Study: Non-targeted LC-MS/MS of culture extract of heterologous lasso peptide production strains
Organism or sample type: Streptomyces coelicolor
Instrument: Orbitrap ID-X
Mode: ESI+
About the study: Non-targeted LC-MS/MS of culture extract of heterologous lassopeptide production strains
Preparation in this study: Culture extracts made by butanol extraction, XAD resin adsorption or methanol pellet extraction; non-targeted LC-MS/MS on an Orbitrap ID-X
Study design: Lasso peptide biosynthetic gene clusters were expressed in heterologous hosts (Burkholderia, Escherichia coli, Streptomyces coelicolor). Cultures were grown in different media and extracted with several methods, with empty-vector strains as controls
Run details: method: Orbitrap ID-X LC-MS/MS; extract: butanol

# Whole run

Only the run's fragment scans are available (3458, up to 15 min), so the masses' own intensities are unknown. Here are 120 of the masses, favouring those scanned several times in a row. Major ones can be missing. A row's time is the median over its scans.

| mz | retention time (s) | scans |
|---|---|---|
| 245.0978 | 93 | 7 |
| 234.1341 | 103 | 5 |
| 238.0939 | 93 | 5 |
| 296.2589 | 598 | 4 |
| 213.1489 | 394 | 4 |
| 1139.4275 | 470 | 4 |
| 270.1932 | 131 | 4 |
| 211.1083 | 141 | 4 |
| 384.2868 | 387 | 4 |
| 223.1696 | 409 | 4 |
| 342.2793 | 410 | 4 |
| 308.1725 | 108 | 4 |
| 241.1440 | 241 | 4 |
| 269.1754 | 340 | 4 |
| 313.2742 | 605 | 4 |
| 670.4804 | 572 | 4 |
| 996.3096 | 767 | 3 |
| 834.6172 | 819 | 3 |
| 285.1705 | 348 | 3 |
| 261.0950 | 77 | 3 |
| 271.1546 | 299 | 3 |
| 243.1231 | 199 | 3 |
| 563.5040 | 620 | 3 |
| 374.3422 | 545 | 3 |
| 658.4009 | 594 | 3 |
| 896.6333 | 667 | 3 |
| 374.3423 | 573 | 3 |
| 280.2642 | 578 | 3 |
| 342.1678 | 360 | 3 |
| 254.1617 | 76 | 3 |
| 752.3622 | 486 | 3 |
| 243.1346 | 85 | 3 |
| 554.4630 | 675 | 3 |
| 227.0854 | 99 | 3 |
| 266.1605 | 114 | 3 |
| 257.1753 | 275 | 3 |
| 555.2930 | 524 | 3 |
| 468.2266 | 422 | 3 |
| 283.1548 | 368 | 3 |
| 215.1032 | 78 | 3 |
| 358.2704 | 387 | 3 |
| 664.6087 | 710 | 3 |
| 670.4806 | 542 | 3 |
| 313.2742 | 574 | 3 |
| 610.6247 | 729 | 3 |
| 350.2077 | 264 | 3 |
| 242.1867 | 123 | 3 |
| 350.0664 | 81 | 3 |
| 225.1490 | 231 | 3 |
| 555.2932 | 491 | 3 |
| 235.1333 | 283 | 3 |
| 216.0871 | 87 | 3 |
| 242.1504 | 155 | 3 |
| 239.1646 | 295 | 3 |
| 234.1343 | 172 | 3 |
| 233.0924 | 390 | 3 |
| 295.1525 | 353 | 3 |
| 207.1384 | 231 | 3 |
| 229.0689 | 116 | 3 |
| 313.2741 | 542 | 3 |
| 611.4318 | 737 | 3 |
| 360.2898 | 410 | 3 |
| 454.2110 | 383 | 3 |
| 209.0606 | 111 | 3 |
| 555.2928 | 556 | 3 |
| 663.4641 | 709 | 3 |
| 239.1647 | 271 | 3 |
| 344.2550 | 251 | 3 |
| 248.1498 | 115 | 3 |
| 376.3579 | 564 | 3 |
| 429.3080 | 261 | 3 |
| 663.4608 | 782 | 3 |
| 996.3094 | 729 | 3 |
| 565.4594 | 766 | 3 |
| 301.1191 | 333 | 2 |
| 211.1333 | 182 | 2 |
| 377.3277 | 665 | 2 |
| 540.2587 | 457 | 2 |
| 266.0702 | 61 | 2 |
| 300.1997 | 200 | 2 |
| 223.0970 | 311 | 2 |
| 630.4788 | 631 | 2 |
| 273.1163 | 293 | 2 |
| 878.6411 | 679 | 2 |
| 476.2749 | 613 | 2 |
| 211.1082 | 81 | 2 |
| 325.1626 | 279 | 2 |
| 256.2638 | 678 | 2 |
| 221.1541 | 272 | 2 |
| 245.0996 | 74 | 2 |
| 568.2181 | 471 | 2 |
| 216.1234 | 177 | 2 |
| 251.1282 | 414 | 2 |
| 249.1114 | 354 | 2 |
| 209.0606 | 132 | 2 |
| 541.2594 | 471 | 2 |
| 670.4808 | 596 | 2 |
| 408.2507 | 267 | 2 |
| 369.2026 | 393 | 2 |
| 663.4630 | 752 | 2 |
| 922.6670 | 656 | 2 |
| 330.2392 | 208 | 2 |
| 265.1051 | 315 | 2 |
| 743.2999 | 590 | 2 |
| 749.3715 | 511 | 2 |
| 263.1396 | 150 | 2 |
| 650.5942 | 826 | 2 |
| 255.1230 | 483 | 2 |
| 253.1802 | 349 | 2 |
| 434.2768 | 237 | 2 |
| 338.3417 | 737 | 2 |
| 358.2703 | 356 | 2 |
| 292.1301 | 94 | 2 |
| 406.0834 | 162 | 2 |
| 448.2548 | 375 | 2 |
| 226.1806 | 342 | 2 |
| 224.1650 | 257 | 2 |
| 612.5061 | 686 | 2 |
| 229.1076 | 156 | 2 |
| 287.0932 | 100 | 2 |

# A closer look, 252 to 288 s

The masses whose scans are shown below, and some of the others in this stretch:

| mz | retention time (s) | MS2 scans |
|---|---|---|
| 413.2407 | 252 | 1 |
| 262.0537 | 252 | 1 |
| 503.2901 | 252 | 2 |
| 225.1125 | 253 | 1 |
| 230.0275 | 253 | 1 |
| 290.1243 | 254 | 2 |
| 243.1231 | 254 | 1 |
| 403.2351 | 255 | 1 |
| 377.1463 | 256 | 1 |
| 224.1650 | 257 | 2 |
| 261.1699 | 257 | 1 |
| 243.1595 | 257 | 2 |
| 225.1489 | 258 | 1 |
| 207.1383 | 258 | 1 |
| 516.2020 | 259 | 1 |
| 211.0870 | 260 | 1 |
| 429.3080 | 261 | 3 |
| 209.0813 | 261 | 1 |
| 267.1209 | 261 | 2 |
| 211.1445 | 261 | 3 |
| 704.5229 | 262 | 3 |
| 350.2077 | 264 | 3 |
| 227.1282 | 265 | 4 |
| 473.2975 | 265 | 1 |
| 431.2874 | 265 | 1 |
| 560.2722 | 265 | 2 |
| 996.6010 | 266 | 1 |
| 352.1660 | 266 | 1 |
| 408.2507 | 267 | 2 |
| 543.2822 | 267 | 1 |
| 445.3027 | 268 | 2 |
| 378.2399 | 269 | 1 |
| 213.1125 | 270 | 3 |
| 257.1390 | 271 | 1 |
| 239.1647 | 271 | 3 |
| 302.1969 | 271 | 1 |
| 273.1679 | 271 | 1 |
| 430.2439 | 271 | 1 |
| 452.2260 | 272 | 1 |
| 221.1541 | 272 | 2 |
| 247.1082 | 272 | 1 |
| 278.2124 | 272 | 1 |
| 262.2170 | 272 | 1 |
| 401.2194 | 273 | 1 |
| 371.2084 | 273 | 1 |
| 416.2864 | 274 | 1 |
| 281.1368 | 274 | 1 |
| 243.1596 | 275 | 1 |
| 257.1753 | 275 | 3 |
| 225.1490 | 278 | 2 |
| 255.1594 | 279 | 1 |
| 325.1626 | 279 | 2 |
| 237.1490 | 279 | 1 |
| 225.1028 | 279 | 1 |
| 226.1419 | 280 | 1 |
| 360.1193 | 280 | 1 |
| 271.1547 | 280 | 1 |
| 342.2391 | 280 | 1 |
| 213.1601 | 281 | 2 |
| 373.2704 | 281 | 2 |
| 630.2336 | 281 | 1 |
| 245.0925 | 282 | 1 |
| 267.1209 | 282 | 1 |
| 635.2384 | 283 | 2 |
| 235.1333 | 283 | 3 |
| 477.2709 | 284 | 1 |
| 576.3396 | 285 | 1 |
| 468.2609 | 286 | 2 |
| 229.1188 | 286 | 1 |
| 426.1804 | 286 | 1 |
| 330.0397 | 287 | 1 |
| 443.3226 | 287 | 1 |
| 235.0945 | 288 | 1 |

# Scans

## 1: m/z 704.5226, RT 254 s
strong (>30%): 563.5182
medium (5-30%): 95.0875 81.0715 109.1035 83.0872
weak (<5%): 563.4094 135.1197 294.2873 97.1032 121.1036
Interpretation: Likely formula C38H74NO8P ([M+H]+, ion C38H75NO8P+). Likely class: Glycerophospholipids.
Structure candidates for C38H74NO8P [M+H]+, most likely first: 0.11 CCCCCCCCCCCCCCCC(=O)OCC(COP(=O)(O)OCCN)OC(=O)CCCCCCCC1CC1CCCCCC | 0.05 CCCCCCCCCCCCCCCC(=O)OC(COC(=O)CCCCCCCC1CC1CCCCCC)COP(=O)(O)OCCN | 0.84 not listed

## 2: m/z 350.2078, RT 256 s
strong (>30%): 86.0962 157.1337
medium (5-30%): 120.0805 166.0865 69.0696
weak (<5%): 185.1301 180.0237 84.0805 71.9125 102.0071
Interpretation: Likely Ile-Ala-Phe, CCC(C)C(N)C(=O)NC(C)C(=O)NC(Cc1ccccc1)C(=O)O or a close isomer (C18H27N3O4, [M+H]+). Likely class: Polypeptides.
Peak formulas, by exact mass: 69.0696 C5H9+ | 84.0805 C5H10N+ | 86.0962 C5H12N+ | 120.0805 C8H10N+ | 157.1337 C8H17N2O+ (loss of C10H11NO3) | 166.0865 C9H12NO2+ (loss of C9H16N2O2)

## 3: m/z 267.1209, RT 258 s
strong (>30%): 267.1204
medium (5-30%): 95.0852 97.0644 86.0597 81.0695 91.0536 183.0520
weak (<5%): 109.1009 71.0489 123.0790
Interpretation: Likely formula C12H20O5 ([M+Na]+, ion C12H20NaO5+). A better scan would help confirm this.
Peak formulas, by exact mass: 71.0489 C4H7O+ (loss of C8H13NaO4) | 81.0695 C6H9+ (loss of C6H11NaO5) | 91.0536 C7H7+ | 95.0852 C7H11+ (loss of C5H9NaO5) | 97.0644 C6H9O+ (loss of C6H11NaO4) | 109.1009 C8H13+ (loss of C4H7NaO5) | 267.1204 precursor

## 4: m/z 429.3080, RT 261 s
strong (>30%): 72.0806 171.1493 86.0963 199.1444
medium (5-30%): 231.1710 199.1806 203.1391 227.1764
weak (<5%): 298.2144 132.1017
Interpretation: Likely formula C21H40N4O5 ([M+H]+, ion C21H41N4O5+). A better scan would help confirm this.
Peak formulas, by exact mass: 72.0806 C4H10N+ | 86.0963 C5H12N+ | 132.1017 C6H14NO2+ | 171.1493 C9H19N2O+ | 199.1444 C10H19N2O2+ | 199.1806 C11H23N2O+ | 203.1391 C9H19N2O3+ | 231.1710 C11H23N2O3+ (loss of C10H18N2O2)

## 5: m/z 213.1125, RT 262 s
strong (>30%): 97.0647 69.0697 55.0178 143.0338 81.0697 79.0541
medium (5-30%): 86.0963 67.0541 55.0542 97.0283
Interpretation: Neutral losses: C5H8O4 to 81.0697, C6H10O4 to 67.0541. Fragments with one fitting formula: 143.0338 C6H7O4+, 97.0647 C6H9O+, 97.0283 C5H5O2+, 81.0697 C6H9+, 79.0541 C6H7+, 69.0697 C5H9+, 67.0541 C5H7+, 55.0542 C4H7+, 55.0178 C3H3O+. No confident formula. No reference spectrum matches.

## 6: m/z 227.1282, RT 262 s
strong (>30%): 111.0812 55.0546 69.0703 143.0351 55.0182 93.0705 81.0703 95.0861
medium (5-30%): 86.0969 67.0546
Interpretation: Neutral losses: C5H8O4 to 95.0861, C6H10O4 to 81.0703. Fragments with one fitting formula: 95.0861 C7H11+, 93.0705 C7H9+, 86.0969 C5H12N+, 81.0703 C6H9+, 69.0703 C5H9+, 67.0546 C5H7+, 55.0546 C4H7+, 55.0182 C3H3O+. No confident formula. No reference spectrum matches.

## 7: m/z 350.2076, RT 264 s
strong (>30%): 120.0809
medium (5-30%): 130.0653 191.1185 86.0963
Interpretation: [M+H]+ of C18H27N3O4; a weak lead is Ala-Phe-Ile, CCC(C)C(NC(=O)C(Cc1ccccc1)NC(=O)C(C)N)C(=O)O or something close to it.
Peak formulas, by exact mass: 86.0963 C5H12N+ | 120.0809 C8H10N+ | 130.0653 C9H8N+ | 191.1185 C11H15N2O+ (loss of C7H13NO3)

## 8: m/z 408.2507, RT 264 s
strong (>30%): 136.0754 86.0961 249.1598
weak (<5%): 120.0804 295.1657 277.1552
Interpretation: [M+H]+ of C21H33N3O5; a weak lead is Tyr-Leu-Ile, CCC(C)C(NC(=O)C(CC(C)C)NC(=O)C(N)Cc1ccc(O)cc1)C(=O)O or something close to it.
Structure candidates for C21H33N3O5 [M+H]+, most likely first: 0.04 Tyr-Leu-Leu, CC(C)CC(NC(=O)C(CC(C)C)NC(=O)C(N)Cc1ccc(O)cc1)C(=O)O | 0.04 Tyr-Leu-Ile, CCC(C)C(NC(=O)C(CC(C)C)NC(=O)C(N)Cc1ccc(O)cc1)C(=O)O | 0.03 Neurotensin 11-13, CCC(C)C(NC(=O)C(N)Cc1ccc(O)cc1)C(=O)NC(CC(C)C)C(=O)O | 0.03 Leu-Tyr-Ile, CCC(C)C(NC(=O)C(Cc1ccc(O)cc1)NC(=O)C(N)CC(C)C)C(=O)O | 0.86 not listed
Peak formulas, by exact mass: 86.0961 C5H12N+ | 120.0804 C8H10N+ | 136.0754 C8H10NO+ | 249.1598 C14H21N2O2+ (loss of C7H13NO3) | 295.1657 C15H23N2O4+ (loss of C6H11NO)

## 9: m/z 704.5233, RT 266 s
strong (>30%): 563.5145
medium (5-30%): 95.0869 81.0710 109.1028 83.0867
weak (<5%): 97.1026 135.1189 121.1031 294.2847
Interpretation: Ion formula C38H75NO8P+; adduct and structure open. Likely class: Glycerophospholipids.
Peak formulas, by exact mass: 563.5145 C33H72O4P+ (loss of C5H3NO4)

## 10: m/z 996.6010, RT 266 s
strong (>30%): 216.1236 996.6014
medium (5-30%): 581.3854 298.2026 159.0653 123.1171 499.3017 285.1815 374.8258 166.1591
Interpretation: Fragments with one fitting formula: 166.1591 C11H20N+, 159.0653 C7H11O4+, 123.1171 C9H15+. No confident formula. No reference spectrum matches.

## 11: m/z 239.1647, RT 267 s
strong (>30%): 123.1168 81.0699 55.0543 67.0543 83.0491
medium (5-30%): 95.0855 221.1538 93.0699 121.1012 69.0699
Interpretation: Ion formula C14H23O3+; adduct and structure open.
Peak formulas, by exact mass: 55.0543 C4H7+ (loss of C10H16O3) | 67.0543 C5H7+ (loss of C9H16O3) | 69.0699 C5H9+ (loss of C9H14O3) | 81.0699 C6H9+ (loss of C8H14O3) | 83.0491 C5H7O+ (loss of C9H16O2) | 93.0699 C7H9+ (loss of C7H14O3) | 95.0855 C7H11+ (loss of C7H12O3) | 121.1012 C9H13+ (loss of C5H10O3) | 123.1168 C9H15+ (loss of C5H8O3) | 221.1538 C14H21O2+ (loss of H2O)

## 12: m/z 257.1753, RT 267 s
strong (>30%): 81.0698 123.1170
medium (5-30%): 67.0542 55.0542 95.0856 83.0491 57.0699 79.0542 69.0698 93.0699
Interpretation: Likely formula C14H24O4 ([M+H]+, ion C14H25O4+).
Peak formulas, by exact mass: 55.0542 C4H7+ | 57.0699 C4H9+ | 67.0542 C5H7+ (loss of C9H18O4) | 69.0698 C5H9+ (loss of C9H16O4) | 79.0542 C6H7+ (loss of C8H18O4) | 81.0698 C6H9+ (loss of C8H16O4) | 83.0491 C5H7O+ (loss of C9H18O3) | 93.0699 C7H9+ (loss of C7H16O4) | 95.0856 C7H11+ (loss of C7H14O4) | 123.1170 C9H15+ (loss of C5H10O4)

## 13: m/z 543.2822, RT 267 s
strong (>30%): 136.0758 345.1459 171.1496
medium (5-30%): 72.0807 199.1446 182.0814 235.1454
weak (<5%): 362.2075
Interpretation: Likely formula C28H38N4O7 ([M+H]+, ion C28H39N4O7+).
Structure candidates for C28H38N4O7 [M+H]+, most likely first: 0.10 CC(C)C(N)C(=O)NC(C(=O)NC(Cc1ccc(O)cc1)C(=O)NC(Cc1ccc(O)cc1)C(=O)O)C(C)C (in silico) | 0.03 CC(C)C(NC(=O)C(N)Cc1ccc(O)cc1)C(=O)NC(C(=O)NC(Cc1ccc(O)cc1)C(=O)O)C(C)C (in silico) | 0.87 not listed
Peak formulas, by exact mass: 72.0807 C4H10N+ | 136.0758 C8H10NO+ | 171.1496 C9H19N2O+ | 182.0814 C9H12NO3+ | 199.1446 C10H19N2O2+

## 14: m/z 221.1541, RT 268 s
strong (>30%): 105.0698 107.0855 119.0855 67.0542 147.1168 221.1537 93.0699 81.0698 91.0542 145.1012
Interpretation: Comes out with scan 12, and together they fit one molecule, C14H24O4, as [M+H]+ there and [M+H-2H2O]+ here. So this ion is probably C14H21O2+.
Peak formulas, by exact mass: 67.0542 C5H7+ (loss of C9H14O2) | 81.0698 C6H9+ (loss of C8H12O2) | 91.0542 C7H7+ (loss of C7H14O2) | 93.0699 C7H9+ (loss of C7H12O2) | 105.0698 C8H9+ (loss of C6H12O2) | 107.0855 C8H11+ (loss of C6H10O2) | 119.0855 C9H11+ (loss of C5H10O2) | 145.1012 C11H13+ (loss of C3H8O2) | 147.1168 C11H15+ (loss of C3H6O2) | 221.1537 precursor

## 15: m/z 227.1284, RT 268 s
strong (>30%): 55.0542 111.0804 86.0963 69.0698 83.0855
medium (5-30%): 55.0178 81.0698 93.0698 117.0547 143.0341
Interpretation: Neutral losses: C6H10O4 to 81.0698. Fragments with one fitting formula: 117.0547 C5H9O3+, 111.0804 C7H11O+, 93.0698 C7H9+, 86.0963 C5H12N+, 83.0855 C6H11+, 81.0698 C6H9+, 69.0698 C5H9+, 55.0542 C4H7+, 55.0178 C3H3O+. No confident formula. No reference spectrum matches.

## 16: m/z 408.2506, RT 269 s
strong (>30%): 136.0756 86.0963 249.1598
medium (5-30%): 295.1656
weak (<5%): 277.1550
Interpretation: [M+H]+ of C21H33N3O5; a weak lead is Tyr-Leu-Ile, CCC(C)C(NC(=O)C(CC(C)C)NC(=O)C(N)Cc1ccc(O)cc1)C(=O)O or something close to it.
Structure candidates for C21H33N3O5 [M+H]+, most likely first: 0.04 Tyr-Leu-Leu, CC(C)CC(NC(=O)C(CC(C)C)NC(=O)C(N)Cc1ccc(O)cc1)C(=O)O | 0.04 Tyr-Leu-Ile, CCC(C)C(NC(=O)C(CC(C)C)NC(=O)C(N)Cc1ccc(O)cc1)C(=O)O | 0.03 Neurotensin 11-13, CCC(C)C(NC(=O)C(N)Cc1ccc(O)cc1)C(=O)NC(CC(C)C)C(=O)O | 0.03 Leu-Tyr-Ile, CCC(C)C(NC(=O)C(Cc1ccc(O)cc1)NC(=O)C(N)CC(C)C)C(=O)O | 0.86 not listed
Peak formulas, by exact mass: 86.0963 C5H12N+ | 136.0756 C8H10NO+ | 249.1598 C14H21N2O2+ (loss of C7H13NO3) | 277.1550 C15H21N2O3+ (loss of C6H13NO2) | 295.1656 C15H23N2O4+ (loss of C6H11NO)

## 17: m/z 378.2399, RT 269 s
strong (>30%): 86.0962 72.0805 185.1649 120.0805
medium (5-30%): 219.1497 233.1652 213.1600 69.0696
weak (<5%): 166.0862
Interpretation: Likely formula C20H31N3O4 ([M+H]+, ion C20H32N3O4+). Likely class: Polypeptides.
Structure candidates for C20H31N3O4 [M+H]+, most likely first: 0.19 Val-Leu-Phe, CC(C)CC(NC(=O)C(N)C(C)C)C(=O)NC(Cc1ccccc1)C(=O)O | 0.08 Val-Ile-Phe, CCC(C)C(NC(=O)C(N)C(C)C)C(=O)NC(Cc1ccccc1)C(=O)O | 0.73 not listed
Peak formulas, by exact mass: 69.0696 C5H9+ | 72.0805 C4H10N+ | 86.0962 C5H12N+ | 120.0805 C8H10N+ | 166.0862 C9H12NO2+ | 185.1649 C10H21N2O+ (loss of C10H11NO3) | 213.1600 C11H21N2O2+ (loss of C9H11NO2) | 219.1497 C13H19N2O+ (loss of C7H13NO3) | 233.1652 C14H21N2O+ (loss of C6H11NO3)

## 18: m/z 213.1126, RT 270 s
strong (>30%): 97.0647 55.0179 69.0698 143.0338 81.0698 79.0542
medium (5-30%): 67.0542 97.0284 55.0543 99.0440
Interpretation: Ion formula C11H17O4+; adduct and structure open.
Peak formulas, by exact mass: 55.0179 C3H3O+ (loss of C8H14O3) | 55.0543 C4H7+ (loss of C7H10O4) | 67.0542 C5H7+ (loss of C6H10O4) | 69.0698 C5H9+ (loss of C6H8O4) | 79.0542 C6H7+ (loss of C5H10O4) | 81.0698 C6H9+ (loss of C5H8O4) | 97.0284 C5H5O2+ (loss of C6H12O2) | 97.0647 C6H9O+ (loss of C5H8O3) | 99.0440 C5H7O2+ (loss of C6H10O2) | 143.0338 C6H7O4+ (loss of C5H10)

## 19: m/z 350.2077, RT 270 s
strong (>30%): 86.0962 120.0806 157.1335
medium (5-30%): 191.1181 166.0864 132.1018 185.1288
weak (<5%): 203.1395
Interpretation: Likely formula C18H27N3O4 ([M+H]+, ion C18H28N3O4+).
Structure candidates for C18H27N3O4 [M+H]+, most likely first: 0.16 Ala-Phe-Leu, CC(C)CC(NC(=O)C(Cc1ccccc1)NC(=O)C(C)N)C(=O)O | 0.12 Ala-Phe-Ile, CCC(C)C(NC(=O)C(Cc1ccccc1)NC(=O)C(C)N)C(=O)O | 0.72 not listed
Peak formulas, by exact mass: 86.0962 C5H12N+ | 120.0806 C8H10N+ | 132.1018 C6H14NO2+ | 157.1335 C8H17N2O+ (loss of C10H11NO3) | 166.0864 C9H12NO2+ (loss of C9H16N2O2) | 185.1288 C9H17N2O2+ (loss of C9H11NO2) | 191.1181 C11H15N2O+ (loss of C7H13NO3)

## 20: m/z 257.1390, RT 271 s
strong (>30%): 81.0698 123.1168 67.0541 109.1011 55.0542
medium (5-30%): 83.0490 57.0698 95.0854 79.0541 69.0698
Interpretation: Ion formula probably C13H21O5+.
Peak formulas, by exact mass: 55.0542 C4H7+ | 57.0698 C4H9+ | 67.0541 C5H7+ (loss of C8H14O5) | 69.0698 C5H9+ (loss of C8H12O5) | 79.0541 C6H7+ (loss of C7H14O5) | 81.0698 C6H9+ (loss of C7H12O5) | 83.0490 C5H7O+ (loss of C8H14O4) | 95.0854 C7H11+ (loss of C6H10O5) | 109.1011 C8H13+ (loss of C5H8O5) | 123.1168 C9H15+ (loss of C4H6O5)

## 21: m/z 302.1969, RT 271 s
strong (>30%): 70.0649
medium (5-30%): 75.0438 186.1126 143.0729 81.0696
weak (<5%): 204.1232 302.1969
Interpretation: Ion formula probably C15H28NO5+.
Peak formulas, by exact mass: 70.0649 C4H8N+ | 75.0438 C3H7O2+ | 81.0696 C6H9+ | 186.1126 C9H16NO3+ (loss of C6H12O2) | 204.1232 C9H18NO4+ (loss of C6H10O) | 302.1969 precursor

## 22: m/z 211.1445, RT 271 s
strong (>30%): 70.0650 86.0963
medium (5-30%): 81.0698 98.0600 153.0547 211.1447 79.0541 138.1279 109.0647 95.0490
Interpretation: [M+H]+ of C11H18N2O2. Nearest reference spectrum Cyclo(proline-leucine), CC(C)CC1NC(=O)C2CCCN2C1=O; the fit is partial, so an isomer is as likely. Compound class: Carboxylic acids and derivatives.
Peak formulas, by exact mass: 70.0650 C4H8N+ (loss of C7H11NO2) | 86.0963 C5H12N+ (loss of C6H7NO2) | 98.0600 C5H8NO+ (loss of C6H11NO) | 138.1279 C9H16N+ (loss of C2H3NO2) | 211.1447 precursor

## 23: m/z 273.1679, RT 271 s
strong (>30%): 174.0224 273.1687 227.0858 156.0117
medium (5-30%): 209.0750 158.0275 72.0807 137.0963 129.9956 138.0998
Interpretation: Fragments with one fitting formula: 137.0963 C9H13O+, 72.0807 C4H10N+. No confident formula. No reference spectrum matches.

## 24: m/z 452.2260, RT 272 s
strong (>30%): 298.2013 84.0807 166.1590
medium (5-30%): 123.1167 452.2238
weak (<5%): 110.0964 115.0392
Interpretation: [M+Na]+ of C21H35NO8; best candidate, uncertain: COC(=O)CCC(=O)OCCN1C(C)(C)CC(OC(=O)CCC(=O)OC)CC1(C)C.
Structure candidates for C21H35NO8 [M+Na]+, most likely first: 0.52 COC(=O)CCC(=O)OCCN1C(C)(C)CC(OC(=O)CCC(=O)OC)CC1(C)C | 0.48 not listed
Peak formulas, by exact mass: 84.0807 C5H10N+ | 110.0964 C7H12N+ | 123.1167 C9H15+ | 166.1590 C11H20N+ | 298.2013 C16H28NO4+ (loss of C5H7NaO4) | 452.2238 precursor

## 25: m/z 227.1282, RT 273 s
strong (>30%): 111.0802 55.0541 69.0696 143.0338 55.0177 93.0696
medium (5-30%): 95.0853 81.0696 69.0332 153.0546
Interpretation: Precursor ion composition C12H19O4+; no structure assigned.
Peak formulas, by exact mass: 55.0177 C3H3O+ (loss of C9H16O3) | 55.0541 C4H7+ (loss of C8H12O4) | 69.0332 C4H5O+ (loss of C8H14O3) | 69.0696 C5H9+ (loss of C7H10O4) | 81.0696 C6H9+ (loss of C6H10O4) | 93.0696 C7H9+ (loss of C5H10O4) | 95.0853 C7H11+ (loss of C5H8O4) | 111.0802 C7H11O+ (loss of C5H8O3) | 143.0338 C6H7O4+ (loss of C6H12) | 153.0546 C8H9O3+ (loss of C4H10O)

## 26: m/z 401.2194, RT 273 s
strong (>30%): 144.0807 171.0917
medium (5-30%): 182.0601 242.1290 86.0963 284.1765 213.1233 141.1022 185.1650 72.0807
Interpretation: Likely formula C21H28N4O4 ([M+H]+, ion C21H29N4O4+).
Structure candidates for C21H28N4O4 [M+H]+, most likely first: 0.10 CNC(=O)C(Cc1cccc2cccnc12)NC(=O)C(CC(=O)NO)CC(C)C | 0.06 CNC(=O)C(Cc1cnc2ccccc2c1)NC(=O)C(CC(=O)NO)CC(C)C | 0.04 CCC(C)C(CO)NC(=O)CC1NC(=O)N(CCc2c[nH]c3ccccc23)C1=O | 0.80 not listed
Peak formulas, by exact mass: 72.0807 C4H10N+ | 86.0963 C5H12N+ | 141.1022 C7H13N2O+ | 144.0807 C10H10N+ | 171.0917 C11H11N2+ | 182.0601 C12H8NO+ | 185.1650 C10H21N2O+ | 213.1233 C10H17N2O3+ (loss of C11H12N2O) | 242.1290 C14H16N3O+ (loss of C7H13NO3) | 284.1765 C17H22N3O+ (loss of C4H7NO3)

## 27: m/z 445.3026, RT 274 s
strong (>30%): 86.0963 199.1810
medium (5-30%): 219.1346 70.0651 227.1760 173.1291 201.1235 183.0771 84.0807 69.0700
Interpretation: Likely formula C21H40N4O6 ([M+H]+, ion C21H41N4O6+). Likely class: Polypeptides.
Peak formulas, by exact mass: 69.0700 C5H9+ | 70.0651 C4H8N+ | 84.0807 C5H10N+ | 86.0963 C5H12N+ | 173.1291 C8H17N2O2+ | 183.0771 C8H11N2O3+ | 199.1810 C11H23N2O+ | 201.1235 C9H17N2O3+ | 219.1346 C9H19N2O4+ | 227.1760 C12H23N2O2+

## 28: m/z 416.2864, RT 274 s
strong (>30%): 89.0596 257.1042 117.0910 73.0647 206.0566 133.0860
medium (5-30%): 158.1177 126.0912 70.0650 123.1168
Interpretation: Ion formula probably C18H42NO9+.
Peak formulas, by exact mass: 73.0647 C4H9O+ | 89.0596 C4H9O2+ | 117.0910 C6H13O2+ | 123.1168 C9H15+ | 133.0860 C6H13O3+ | 158.1177 C8H16NO2+

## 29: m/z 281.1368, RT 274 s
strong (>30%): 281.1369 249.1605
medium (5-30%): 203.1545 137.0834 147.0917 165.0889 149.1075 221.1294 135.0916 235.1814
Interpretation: Ion formula probably C13H22NaO5+. Another ion of the same compound would help confirm this.

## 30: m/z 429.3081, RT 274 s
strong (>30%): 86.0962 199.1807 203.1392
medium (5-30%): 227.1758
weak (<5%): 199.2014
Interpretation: Likely formula C21H40N4O5 ([M+H]+, ion C21H41N4O5+). Likely class: Polypeptides.
Peak formulas, by exact mass: 86.0962 C5H12N+ | 199.1807 C11H23N2O+ | 203.1392 C9H19N2O3+ | 227.1758 C12H23N2O2+

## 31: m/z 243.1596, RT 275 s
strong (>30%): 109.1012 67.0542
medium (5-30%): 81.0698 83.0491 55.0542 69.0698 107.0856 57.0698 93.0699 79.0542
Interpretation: Likely formula C13H22O4 ([M+H]+, ion C13H23O4+).
Peak formulas, by exact mass: 55.0542 C4H7+ (loss of C9H16O4) | 57.0698 C4H9+ (loss of C9H14O4) | 67.0542 C5H7+ (loss of C8H16O4) | 69.0698 C5H9+ (loss of C8H14O4) | 79.0542 C6H7+ (loss of C7H16O4) | 81.0698 C6H9+ (loss of C7H14O4) | 83.0491 C5H7O+ (loss of C8H16O3) | 93.0699 C7H9+ (loss of C6H14O4) | 107.0856 C8H11+ (loss of C5H12O4) | 109.1012 C8H13+ (loss of C5H10O4)

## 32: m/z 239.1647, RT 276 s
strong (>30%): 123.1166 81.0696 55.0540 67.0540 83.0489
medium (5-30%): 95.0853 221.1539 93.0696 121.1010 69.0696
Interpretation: Comes out with scan 12, and together they fit one molecule, C14H24O4, as [M+H]+ there and [M+H-H2O]+ here. So this ion is probably C14H23O3+.
Peak formulas, by exact mass: 55.0540 C4H7+ (loss of C10H16O3) | 67.0540 C5H7+ (loss of C9H16O3) | 69.0696 C5H9+ (loss of C9H14O3) | 81.0696 C6H9+ (loss of C8H14O3) | 83.0489 C5H7O+ (loss of C9H16O2) | 93.0696 C7H9+ (loss of C7H14O3) | 95.0853 C7H11+ (loss of C7H12O3) | 121.1010 C9H13+ (loss of C5H10O3) | 123.1166 C9H15+ (loss of C5H8O3) | 221.1539 C14H21O2+ (loss of H2O)

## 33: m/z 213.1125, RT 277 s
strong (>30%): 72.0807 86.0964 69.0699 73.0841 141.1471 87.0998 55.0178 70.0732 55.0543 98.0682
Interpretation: Fragments with one fitting formula: 72.0807 C4H10N+, 69.0699 C5H9+, 55.0543 C4H7+, 55.0178 C3H3O+. No confident formula. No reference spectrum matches.

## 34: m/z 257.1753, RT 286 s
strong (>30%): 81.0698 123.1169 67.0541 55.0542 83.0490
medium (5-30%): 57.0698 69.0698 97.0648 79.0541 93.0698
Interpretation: Likely formula C14H24O4 ([M+H]+, ion C14H25O4+).
Peak formulas, by exact mass: 55.0542 C4H7+ | 57.0698 C4H9+ | 67.0541 C5H7+ (loss of C9H18O4) | 69.0698 C5H9+ (loss of C9H16O4) | 79.0541 C6H7+ (loss of C8H18O4) | 81.0698 C6H9+ (loss of C8H16O4) | 83.0490 C5H7O+ (loss of C9H18O3) | 93.0698 C7H9+ (loss of C7H16O4) | 97.0648 C6H9O+ (loss of C8H16O3) | 123.1169 C9H15+ (loss of C5H10O4)

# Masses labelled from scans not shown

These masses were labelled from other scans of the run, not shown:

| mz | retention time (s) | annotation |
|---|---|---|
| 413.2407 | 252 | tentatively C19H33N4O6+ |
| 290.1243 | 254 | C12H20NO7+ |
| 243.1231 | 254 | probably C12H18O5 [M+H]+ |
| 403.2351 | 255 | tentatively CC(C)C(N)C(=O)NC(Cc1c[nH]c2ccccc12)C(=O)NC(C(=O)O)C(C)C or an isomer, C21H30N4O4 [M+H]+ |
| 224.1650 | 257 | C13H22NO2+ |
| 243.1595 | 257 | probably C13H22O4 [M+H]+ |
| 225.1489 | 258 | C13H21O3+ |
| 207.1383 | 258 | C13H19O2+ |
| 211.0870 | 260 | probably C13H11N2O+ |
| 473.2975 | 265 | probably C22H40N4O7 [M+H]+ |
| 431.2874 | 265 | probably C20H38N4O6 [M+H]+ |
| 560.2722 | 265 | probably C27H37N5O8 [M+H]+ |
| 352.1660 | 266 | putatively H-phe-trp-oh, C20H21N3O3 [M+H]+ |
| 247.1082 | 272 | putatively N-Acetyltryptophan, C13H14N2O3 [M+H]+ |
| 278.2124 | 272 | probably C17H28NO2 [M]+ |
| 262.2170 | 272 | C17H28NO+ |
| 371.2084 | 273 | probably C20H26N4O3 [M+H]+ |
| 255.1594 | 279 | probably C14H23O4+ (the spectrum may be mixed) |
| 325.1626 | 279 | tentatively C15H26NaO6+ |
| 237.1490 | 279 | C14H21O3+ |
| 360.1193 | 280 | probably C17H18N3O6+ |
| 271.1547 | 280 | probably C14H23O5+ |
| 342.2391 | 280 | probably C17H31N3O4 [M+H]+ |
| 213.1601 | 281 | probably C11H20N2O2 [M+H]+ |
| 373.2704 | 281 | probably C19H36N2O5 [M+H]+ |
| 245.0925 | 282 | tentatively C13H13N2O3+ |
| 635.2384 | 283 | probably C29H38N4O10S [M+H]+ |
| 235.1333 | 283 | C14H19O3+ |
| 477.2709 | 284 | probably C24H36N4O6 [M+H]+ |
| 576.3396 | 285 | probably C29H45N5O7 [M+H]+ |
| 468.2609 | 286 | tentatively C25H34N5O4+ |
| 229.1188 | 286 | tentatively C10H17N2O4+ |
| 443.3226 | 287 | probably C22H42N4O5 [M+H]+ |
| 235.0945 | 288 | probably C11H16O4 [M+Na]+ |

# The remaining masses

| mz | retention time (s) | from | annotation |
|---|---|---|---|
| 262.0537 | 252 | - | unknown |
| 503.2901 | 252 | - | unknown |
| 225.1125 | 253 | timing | probably [M+H-H2O]+ of the molecule that gives 243.1231 (C12H18O5) |
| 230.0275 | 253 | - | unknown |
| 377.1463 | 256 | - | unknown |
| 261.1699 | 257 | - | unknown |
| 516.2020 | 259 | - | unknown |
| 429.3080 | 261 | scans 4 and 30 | probably C21H40N4O5 [M+H]+ |
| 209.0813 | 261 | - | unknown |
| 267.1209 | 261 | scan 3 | probably C12H20O5 [M+Na]+ |
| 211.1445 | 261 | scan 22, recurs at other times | tentatively Cyclo(proline-leucine) or an isomer, C11H18N2O2 [M+H]+ (perhaps background, or a peak's tail) |
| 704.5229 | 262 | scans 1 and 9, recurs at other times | probably C38H74NO8P [M+H]+ (perhaps background, or a peak's tail) |
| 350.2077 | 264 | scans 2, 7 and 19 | likely Ile-Ala-Phe or an isomer, C18H27N3O4 [M+H]+ |
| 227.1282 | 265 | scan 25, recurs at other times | C12H19O4+ (perhaps background, or a peak's tail) |
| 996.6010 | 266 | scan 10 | unknown |
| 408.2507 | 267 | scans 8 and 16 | tentatively Tyr-Leu-Ile or an isomer, C21H33N3O5 [M+H]+ |
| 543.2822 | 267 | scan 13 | probably C28H38N4O7 [M+H]+ |
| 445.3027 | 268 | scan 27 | probably C21H40N4O6 [M+H]+ |
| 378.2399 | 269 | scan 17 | probably C20H31N3O4 [M+H]+ |
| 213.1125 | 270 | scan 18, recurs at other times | C11H17O4+ (perhaps background, or a peak's tail) |
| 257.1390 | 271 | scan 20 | tentatively C13H21O5+ |
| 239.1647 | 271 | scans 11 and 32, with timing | probably [M+H-H2O]+ of the molecule that gives 257.1753 (C14H24O4) |
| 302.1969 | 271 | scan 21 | tentatively C15H28NO5+ |
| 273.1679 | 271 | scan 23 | unknown |
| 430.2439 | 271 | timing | probably [M+H]+ of the molecule that gives 452.2260 (C21H35NO8), usually a lab contaminant |
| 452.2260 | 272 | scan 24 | tentatively COC(=O)CCC(=O)OCCN1C(C)(C)CC(OC(=O)CCC(=O)OC)CC1(C)C, C21H35NO8 [M+Na]+, usually a lab contaminant |
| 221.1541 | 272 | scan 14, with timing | probably [M+H-2H2O]+ of the molecule that gives 257.1753 (C14H24O4) |
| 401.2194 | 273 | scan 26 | probably C21H28N4O4 [M+H]+ |
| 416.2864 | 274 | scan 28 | tentatively C18H42NO9+ |
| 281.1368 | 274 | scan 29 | tentatively C13H22NaO5+ |
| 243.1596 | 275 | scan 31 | probably C13H22O4 [M+H]+ |
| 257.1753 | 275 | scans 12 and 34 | probably C14H24O4 [M+H]+ |
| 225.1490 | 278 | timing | probably [M+H-H2O]+ of the molecule that gives 243.1596 (C13H22O4) |
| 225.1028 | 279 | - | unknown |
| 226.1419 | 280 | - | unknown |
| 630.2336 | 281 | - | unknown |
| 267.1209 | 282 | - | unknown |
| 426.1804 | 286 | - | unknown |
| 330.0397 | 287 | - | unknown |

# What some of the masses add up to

- At 254 s, 2 masses probably come from one molecule, C12H18O5: 243.1231 [M+H]+ and 225.1125 [M+H-H2O]+.
- At 272 s, 2 masses probably come from one molecule, tentatively COC(=O)CCC(=O)OCCN1C(C)(C)CC(OC(=O)CCC(=O)OC)CC1(C)C (C21H35NO8), usually a lab contaminant: 452.2260 [M+Na]+ and 430.2439 [M+H]+.
- At 275 s, 2 masses probably come from one molecule, C13H22O4: 243.1596 [M+H]+ and 225.1490 [M+H-H2O]+.
- At 275 s, 3 masses probably come from one molecule, C14H24O4: 257.1753 [M+H]+, 239.1647 [M+H-H2O]+ and 221.1541 [M+H-2H2O]+.